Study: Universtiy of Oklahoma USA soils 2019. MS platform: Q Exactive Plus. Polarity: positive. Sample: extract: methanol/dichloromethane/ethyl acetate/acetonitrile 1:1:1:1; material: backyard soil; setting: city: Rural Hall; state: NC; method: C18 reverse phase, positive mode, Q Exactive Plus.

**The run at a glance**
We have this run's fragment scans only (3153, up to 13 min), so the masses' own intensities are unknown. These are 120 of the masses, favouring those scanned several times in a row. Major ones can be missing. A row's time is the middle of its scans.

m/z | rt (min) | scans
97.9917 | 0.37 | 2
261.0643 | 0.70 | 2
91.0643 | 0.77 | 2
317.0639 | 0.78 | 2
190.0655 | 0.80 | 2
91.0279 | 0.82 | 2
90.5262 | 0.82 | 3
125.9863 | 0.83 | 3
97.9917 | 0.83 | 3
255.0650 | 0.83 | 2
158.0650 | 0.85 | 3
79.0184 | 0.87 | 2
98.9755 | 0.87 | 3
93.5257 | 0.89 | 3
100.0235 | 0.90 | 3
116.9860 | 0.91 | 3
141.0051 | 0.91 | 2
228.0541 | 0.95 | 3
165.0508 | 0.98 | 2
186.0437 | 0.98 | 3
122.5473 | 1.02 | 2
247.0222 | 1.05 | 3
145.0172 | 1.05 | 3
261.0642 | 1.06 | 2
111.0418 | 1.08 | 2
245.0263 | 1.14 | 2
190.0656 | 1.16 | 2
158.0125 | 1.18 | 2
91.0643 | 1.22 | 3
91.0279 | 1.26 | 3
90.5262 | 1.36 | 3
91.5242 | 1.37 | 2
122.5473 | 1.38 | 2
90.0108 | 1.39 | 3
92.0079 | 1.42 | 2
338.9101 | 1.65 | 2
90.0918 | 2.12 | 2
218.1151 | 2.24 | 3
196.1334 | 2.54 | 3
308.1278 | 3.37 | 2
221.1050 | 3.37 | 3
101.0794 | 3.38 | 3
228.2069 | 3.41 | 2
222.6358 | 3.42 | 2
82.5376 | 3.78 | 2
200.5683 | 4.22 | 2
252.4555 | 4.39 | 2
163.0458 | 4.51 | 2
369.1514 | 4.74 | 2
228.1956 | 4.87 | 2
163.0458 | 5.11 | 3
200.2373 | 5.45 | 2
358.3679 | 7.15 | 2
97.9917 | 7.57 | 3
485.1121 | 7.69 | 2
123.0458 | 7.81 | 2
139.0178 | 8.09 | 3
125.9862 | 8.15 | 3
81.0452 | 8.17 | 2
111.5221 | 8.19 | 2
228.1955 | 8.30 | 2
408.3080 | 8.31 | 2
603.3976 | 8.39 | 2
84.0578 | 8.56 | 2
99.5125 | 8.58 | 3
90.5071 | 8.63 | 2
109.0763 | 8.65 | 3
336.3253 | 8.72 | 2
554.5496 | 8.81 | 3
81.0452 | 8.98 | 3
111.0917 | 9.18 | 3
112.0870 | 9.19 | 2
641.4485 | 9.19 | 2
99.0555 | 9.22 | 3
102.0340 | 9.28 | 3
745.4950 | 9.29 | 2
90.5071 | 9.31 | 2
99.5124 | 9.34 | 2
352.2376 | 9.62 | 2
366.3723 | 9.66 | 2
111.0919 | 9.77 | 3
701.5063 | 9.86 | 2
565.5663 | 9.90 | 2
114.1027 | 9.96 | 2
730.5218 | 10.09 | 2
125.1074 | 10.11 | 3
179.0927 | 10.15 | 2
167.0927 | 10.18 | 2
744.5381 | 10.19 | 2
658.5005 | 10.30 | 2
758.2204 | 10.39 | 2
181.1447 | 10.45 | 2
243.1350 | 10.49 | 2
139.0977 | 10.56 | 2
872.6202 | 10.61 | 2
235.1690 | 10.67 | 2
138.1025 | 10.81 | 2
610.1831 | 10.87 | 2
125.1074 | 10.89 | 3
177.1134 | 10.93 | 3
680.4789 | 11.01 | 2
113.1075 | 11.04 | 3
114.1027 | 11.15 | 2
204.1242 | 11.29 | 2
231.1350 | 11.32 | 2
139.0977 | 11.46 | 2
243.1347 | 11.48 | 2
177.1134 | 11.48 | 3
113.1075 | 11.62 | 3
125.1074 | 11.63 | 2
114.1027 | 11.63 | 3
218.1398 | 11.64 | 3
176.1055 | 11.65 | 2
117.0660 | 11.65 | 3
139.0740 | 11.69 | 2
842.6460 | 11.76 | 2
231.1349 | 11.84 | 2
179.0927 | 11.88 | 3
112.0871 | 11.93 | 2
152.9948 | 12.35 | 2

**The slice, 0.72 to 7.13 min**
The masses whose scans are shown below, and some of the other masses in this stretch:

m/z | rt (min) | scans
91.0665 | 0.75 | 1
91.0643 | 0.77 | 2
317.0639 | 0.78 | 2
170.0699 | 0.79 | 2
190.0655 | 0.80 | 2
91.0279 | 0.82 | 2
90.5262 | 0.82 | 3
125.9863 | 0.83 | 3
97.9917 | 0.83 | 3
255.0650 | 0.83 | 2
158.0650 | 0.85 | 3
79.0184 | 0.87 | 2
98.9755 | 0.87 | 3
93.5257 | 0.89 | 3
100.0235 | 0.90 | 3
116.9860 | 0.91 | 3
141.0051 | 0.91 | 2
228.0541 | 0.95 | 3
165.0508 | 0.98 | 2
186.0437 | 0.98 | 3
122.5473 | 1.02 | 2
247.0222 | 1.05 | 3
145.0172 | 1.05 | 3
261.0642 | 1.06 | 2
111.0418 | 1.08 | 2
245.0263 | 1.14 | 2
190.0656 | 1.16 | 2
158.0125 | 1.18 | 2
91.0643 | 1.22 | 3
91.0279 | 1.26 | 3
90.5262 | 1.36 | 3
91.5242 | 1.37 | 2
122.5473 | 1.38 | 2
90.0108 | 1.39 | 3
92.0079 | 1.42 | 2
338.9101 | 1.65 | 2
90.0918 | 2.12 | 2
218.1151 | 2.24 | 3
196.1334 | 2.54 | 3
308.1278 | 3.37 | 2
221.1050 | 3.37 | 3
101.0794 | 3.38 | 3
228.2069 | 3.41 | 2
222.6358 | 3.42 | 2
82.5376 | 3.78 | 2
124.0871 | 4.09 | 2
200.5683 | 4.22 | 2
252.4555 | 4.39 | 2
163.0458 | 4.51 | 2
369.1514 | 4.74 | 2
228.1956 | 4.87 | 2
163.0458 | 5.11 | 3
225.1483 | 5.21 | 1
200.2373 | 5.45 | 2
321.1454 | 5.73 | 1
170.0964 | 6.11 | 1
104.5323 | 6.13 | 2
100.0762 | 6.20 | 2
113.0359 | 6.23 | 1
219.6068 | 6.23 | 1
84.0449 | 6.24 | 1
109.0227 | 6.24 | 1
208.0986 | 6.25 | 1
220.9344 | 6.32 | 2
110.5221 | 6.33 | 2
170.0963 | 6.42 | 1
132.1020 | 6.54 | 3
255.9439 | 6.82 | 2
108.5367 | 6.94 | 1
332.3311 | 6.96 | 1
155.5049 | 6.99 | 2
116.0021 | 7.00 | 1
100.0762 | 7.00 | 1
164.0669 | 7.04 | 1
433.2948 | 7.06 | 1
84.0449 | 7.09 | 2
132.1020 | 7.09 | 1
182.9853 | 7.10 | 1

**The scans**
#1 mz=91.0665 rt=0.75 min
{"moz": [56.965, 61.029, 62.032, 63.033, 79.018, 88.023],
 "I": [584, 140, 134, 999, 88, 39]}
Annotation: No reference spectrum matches. No formula scored well.

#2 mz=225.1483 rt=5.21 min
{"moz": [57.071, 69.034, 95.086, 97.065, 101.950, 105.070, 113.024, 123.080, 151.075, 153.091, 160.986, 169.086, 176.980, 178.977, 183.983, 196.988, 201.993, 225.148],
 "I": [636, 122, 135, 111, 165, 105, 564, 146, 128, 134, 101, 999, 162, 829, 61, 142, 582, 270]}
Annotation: Likely formula C13H20O3 ([M+H]+, ion C13H21O3+).
Ranked candidates for C13H20O3 [M+H]+: 0.07 Octyl 2-furoate, CCCCCCCCOC(=O)c1ccco1 | 0.03 Conexipyrone C, CCC(C)CCc1oc(=O)c(C)c(O)c1C | 0.90 none of these
Annotated peaks: 225.148 C13H21O3+ (precursor) | 169.086 C9H13O3+ (loss of C4H8) | 153.091 C9H13O2+ (loss of C4H8O) | 151.075 C9H11O2+ (loss of C4H10O) | 123.080 C8H11O+ | 113.024 C5H5O3+ | 105.070 C8H9+ | 97.065 C6H9O+ | 95.086 C7H11+ | 69.034 C4H5O+ | 57.071 C4H9+

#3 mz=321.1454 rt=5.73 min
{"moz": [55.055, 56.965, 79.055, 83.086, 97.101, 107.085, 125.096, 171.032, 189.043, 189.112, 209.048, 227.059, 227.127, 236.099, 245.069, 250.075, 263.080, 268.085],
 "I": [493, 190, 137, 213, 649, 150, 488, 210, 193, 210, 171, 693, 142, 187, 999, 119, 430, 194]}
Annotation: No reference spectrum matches. Ranked ion formulas (unconfirmed): C16H21N2O5+, score 0.18. Low-mass fragments fit 107.085 C8H11+, 97.101 C7H13+, 83.086 C6H11+, 79.055 C6H7+, 55.055 C4H7+.

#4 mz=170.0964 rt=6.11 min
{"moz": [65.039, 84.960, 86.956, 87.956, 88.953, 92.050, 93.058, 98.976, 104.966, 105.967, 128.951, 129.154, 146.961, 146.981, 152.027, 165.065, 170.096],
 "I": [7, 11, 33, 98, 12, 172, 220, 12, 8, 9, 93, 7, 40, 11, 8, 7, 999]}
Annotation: The ion is C12H12N+. Class: Benzene and substituted derivatives.
Annotated peaks: 170.096 C12H12N+ (precursor) | 92.050 C6H6N+ (loss of C6H6)

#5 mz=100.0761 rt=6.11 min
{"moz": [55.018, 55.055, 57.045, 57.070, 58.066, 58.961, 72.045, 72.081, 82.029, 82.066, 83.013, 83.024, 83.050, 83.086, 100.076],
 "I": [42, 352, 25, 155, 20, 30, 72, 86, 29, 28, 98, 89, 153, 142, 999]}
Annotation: The ion is C5H10NO+.
Annotated peaks: 100.076 C5H10NO+ (precursor) | 83.050 C5H7O+ (loss of NH3) | 82.066 C5H8N+ (loss of H2O) | 72.081 C4H10N+ (loss of CO) | 72.045 C3H6NO+ (loss of C2H4) | 58.066 C3H8N+ (loss of C2H2O) | 57.070 C4H9+ (loss of HNCO) | 55.055 C4H7+ (loss of CH3NO) | 55.018 C3H3O+ (loss of C2H7N)

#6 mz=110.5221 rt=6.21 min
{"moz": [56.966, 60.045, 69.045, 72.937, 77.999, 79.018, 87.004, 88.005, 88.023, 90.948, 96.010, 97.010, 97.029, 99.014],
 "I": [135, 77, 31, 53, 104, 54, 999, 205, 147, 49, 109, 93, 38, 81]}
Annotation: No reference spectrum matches. No formula scored well.

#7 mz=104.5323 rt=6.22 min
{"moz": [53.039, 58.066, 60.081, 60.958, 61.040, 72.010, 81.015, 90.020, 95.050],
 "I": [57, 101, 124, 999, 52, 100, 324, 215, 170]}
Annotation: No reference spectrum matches. No formula scored well.

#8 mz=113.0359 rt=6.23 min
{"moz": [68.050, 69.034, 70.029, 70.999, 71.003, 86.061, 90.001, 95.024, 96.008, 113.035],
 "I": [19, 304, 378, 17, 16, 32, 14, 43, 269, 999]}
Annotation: Tentatively Uracil, O=c1cc[nH]c(=O)[nH]1 (C4H4N2O2, [M+H]+).
Ranked candidates for C4H4N2O2 [M+H]+: 0.52 Uracil, O=c1cc[nH]c(=O)[nH]1 | 0.48 none of these
Annotated peaks: 113.035 C4H5N2O2+ (precursor) | 96.008 C4H2NO2+ (loss of NH3) | 95.024 C4H3N2O+ (loss of H2O) | 70.029 C3H4NO+ (loss of HNCO)

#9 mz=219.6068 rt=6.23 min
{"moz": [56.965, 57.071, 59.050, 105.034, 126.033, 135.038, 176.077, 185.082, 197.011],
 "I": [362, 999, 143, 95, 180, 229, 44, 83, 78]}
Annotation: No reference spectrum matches. No formula scored well.

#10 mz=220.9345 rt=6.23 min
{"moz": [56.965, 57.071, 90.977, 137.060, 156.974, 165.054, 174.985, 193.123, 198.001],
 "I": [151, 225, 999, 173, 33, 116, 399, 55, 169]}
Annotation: Reads as inorganic or metal-containing ion.

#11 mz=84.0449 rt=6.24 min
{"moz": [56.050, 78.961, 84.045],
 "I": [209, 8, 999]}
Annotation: The ion is C4H6NO+. A better scan would help confirm this.
Annotated peaks: 84.045 C4H6NO+ (precursor) | 56.050 C3H6N+ (loss of CO)

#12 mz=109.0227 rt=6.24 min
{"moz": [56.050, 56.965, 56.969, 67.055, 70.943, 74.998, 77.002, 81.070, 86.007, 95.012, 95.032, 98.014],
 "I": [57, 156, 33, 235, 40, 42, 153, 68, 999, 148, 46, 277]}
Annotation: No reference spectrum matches. No formula scored well.

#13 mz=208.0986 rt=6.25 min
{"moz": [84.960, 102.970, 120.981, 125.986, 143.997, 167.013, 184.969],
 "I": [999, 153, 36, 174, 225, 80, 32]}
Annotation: Probably not a sample metabolite as such: calcium adduct ion, CaC5H18N3O3+.

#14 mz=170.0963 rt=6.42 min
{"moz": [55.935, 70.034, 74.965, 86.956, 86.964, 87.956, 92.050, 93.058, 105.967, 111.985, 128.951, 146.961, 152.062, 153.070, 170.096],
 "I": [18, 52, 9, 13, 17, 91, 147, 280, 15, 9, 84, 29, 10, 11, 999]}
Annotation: The ion is C12H12N+. Class: Benzene and substituted derivatives.
Annotated peaks: 170.096 C12H12N+ (precursor) | 92.050 C6H6N+ (loss of C6H6)

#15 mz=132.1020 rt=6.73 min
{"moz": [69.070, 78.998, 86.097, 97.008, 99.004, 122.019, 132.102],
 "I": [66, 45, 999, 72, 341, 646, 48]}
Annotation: Likely formula C6H13NO2 ([M+H]+, ion C6H14NO2+). Class: Carboxylic acids and derivatives.
Ranked candidates for C6H13NO2 [M+H]+: 0.30 Leucine, CC(C)CC(N)C(=O)O | 0.13 Isoleucine, CCC(C)C(N)C(=O)O | 0.03 Norleucine, CCCCC(N)C(=O)O | 0.54 none of these
Annotated peaks: 132.102 C6H14NO2+ (precursor) | 86.097 C5H12N+ (loss of CH2O2) | 69.070 C5H9+ (loss of CH5NO2)

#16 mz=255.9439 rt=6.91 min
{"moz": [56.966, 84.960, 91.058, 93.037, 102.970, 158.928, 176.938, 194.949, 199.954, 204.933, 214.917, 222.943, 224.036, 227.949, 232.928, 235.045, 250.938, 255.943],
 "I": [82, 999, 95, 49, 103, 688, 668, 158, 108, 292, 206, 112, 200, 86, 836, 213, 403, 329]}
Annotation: Reads as inorganic or metal-containing ion.

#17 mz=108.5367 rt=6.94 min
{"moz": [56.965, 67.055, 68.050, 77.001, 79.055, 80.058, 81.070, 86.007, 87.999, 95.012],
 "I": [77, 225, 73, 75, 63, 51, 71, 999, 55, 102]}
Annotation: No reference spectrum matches. No formula scored well.

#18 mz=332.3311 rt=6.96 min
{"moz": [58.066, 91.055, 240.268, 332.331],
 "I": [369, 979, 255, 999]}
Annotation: [M]+ of C23H42N; probably Benzyl-dimethyl-tetradecylammonium, CCCCCCCCCCCCCC[N+](C)(C)Cc1ccccc1 or a near isomer. Class: Benzene and substituted derivatives.
Annotated peaks: 332.331 C23H42N+ (precursor) | 240.268 C16H34N+ (loss of C7H8) | 91.055 C7H7+ | 58.066 C3H8N+

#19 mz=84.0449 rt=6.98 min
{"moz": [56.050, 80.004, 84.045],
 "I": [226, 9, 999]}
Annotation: Likely formula C4H5NO ([M+H]+, ion C4H6NO+). A better scan would help confirm this.
Annotated peaks: 84.045 C4H6NO+ (precursor) | 56.050 C3H6N+ (loss of CO)

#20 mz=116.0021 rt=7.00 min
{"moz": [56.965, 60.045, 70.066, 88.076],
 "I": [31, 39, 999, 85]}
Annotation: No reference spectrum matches. No formula scored well.

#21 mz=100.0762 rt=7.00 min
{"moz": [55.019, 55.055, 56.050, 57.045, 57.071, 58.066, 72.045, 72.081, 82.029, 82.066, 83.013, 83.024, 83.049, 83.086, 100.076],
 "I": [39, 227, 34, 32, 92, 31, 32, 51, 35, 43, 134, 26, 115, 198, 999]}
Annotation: Likely formula C5H9NO ([M+H]+, ion C5H10NO+).
Annotated peaks: 100.076 C5H10NO+ (precursor) | 83.049 C5H7O+ (loss of NH3) | 82.066 C5H8N+ (loss of H2O) | 72.081 C4H10N+ (loss of CO) | 72.045 C3H6NO+ (loss of C2H4) | 58.066 C3H8N+ (loss of C2H2O) | 57.071 C4H9+ (loss of HNCO) | 56.050 C3H6N+ (loss of C2H4O) | 55.055 C4H7+ (loss of CH3NO) | 55.019 C3H3O+ (loss of C2H7N)

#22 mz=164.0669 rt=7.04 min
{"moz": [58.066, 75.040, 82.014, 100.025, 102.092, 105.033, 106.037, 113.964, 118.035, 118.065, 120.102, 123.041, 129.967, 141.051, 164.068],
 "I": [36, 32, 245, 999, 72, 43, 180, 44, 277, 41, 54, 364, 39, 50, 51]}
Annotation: Probably not a sample metabolite as such: magnesium adduct ion, MgC6H10N3O+.

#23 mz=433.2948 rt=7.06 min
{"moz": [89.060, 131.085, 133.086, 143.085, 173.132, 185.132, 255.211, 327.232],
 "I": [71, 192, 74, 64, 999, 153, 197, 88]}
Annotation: Tentatively CC(C)c1ccc2c(c1)CCC1C(C)(C(=O)OCCOCCOCCO)CCCC21C (C26H40O5, [M+H]+). Class: Prenol lipids.
Ranked candidates for C26H40O5 [M+H]+: 0.68 CC(C)c1ccc2c(c1)CCC1C(C)(C(=O)OCCOCCOCCO)CCCC21C | 0.32 none of these
Annotated peaks: 327.232 C22H31O2+ | 255.211 C19H27+ | 185.132 C14H17+ | 173.132 C13H17+ | 143.085 C11H11+ | 131.085 C10H11+

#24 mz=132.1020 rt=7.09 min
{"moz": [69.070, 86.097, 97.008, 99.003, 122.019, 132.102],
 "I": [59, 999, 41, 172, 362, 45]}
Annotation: Likely formula C6H13NO2 ([M+H]+, ion C6H14NO2+). Class: Carboxylic acids and derivatives.
Ranked candidates for C6H13NO2 [M+H]+: 0.30 Leucine, CC(C)CC(N)C(=O)O | 0.13 Isoleucine, CCC(C)C(N)C(=O)O | 0.03 Norleucine, CCCCC(N)C(=O)O | 0.54 none of these
Annotated peaks: 132.102 C6H14NO2+ (precursor) | 86.097 C5H12N+ (loss of CH2O2) | 69.070 C5H9+ (loss of CH5NO2)

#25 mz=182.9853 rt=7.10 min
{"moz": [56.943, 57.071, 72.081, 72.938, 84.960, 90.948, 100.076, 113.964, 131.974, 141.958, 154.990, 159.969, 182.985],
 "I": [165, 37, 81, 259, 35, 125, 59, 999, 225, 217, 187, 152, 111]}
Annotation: Reads as inorganic or metal-containing ion.

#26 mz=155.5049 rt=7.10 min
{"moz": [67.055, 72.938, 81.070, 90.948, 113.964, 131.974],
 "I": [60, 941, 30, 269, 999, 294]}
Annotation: Reads as inorganic or metal-containing ion.

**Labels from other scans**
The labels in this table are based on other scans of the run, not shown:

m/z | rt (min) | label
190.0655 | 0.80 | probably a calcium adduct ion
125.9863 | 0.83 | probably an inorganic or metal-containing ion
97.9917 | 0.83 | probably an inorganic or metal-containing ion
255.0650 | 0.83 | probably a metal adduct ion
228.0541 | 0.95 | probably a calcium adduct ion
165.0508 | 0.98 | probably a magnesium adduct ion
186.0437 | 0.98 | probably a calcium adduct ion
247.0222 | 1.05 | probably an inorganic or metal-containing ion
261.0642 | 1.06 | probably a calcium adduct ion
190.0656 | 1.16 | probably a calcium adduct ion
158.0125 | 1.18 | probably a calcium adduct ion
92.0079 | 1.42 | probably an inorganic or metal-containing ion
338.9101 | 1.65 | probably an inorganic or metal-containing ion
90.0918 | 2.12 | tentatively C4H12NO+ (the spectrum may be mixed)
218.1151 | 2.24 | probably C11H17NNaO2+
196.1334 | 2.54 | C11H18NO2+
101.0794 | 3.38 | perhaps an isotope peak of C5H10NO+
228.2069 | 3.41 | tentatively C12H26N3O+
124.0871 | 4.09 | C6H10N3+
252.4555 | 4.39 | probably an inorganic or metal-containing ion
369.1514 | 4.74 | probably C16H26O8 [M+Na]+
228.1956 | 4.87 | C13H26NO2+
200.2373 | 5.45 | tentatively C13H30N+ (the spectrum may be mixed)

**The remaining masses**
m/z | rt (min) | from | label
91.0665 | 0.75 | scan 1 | unknown
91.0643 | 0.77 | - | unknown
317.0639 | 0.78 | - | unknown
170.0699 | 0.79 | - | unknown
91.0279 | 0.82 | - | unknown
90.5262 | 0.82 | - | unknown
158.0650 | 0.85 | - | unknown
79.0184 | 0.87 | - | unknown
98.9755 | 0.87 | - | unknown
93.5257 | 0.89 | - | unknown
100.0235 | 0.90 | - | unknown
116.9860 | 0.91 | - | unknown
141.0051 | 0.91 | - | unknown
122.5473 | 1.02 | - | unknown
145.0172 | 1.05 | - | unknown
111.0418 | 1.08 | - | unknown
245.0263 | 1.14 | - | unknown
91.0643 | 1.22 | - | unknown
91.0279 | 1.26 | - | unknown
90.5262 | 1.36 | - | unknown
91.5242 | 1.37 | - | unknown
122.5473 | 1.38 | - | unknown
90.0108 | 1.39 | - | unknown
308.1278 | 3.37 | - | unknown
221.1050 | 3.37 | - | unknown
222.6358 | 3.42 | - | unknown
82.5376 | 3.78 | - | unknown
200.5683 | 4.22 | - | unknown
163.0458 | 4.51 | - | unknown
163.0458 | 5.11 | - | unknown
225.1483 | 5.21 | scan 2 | probably C13H20O3 [M+H]+
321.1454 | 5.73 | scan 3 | unknown
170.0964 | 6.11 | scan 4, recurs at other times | C12H12N+ (perhaps background, or a peak's tail)
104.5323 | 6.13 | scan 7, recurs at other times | unknown (perhaps background, or a peak's tail)
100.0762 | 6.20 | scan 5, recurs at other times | C5H10NO+ (perhaps background, or a peak's tail)
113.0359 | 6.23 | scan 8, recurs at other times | tentatively Uracil, C4H4N2O2 [M+H]+ (perhaps background, or a peak's tail)
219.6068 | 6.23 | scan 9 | unknown
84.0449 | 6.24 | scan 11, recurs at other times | probably C4H6NO+ (perhaps background, or a peak's tail)
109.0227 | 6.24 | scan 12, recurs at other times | unknown (perhaps background, or a peak's tail)
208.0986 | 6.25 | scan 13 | probably a calcium adduct ion
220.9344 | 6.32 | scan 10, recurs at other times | probably an inorganic or metal-containing ion (perhaps background, or a peak's tail)
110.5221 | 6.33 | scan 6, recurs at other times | unknown (perhaps background, or a peak's tail)
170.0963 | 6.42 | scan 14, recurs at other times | C12H12N+ (perhaps background, or a peak's tail)
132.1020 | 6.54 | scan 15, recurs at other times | probably C6H13NO2 [M+H]+ (perhaps background, or a peak's tail)
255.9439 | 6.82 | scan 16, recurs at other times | probably an inorganic or metal-containing ion (perhaps background, or a peak's tail)
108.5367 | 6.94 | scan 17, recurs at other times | unknown (perhaps background, or a peak's tail)
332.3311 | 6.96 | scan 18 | likely Benzyl-dimethyl-tetradecylammonium or an isomer, C23H42N [M]+, usually a lab contaminant
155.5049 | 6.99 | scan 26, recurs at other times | probably an inorganic or metal-containing ion (perhaps background, or a peak's tail)
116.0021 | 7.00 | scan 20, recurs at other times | unknown (perhaps background, or a peak's tail)
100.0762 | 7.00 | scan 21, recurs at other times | probably C5H9NO [M+H]+ (perhaps background, or a peak's tail)
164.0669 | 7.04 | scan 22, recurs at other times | probably a magnesium adduct ion (perhaps background, or a peak's tail)
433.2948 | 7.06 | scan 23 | tentatively CC(C)c1ccc2c(c1)CCC1C(C)(C(=O)OCCOCCOCCO)CCCC21C, C26H40O5 [M+H]+, usually a lab contaminant
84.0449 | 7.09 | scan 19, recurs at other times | probably C4H5NO [M+H]+ (perhaps background, or a peak's tail)
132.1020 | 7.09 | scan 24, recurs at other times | probably C6H13NO2 [M+H]+ (perhaps background, or a peak's tail)
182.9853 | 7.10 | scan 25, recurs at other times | probably an inorganic or metal-containing ion (perhaps background, or a peak's tail)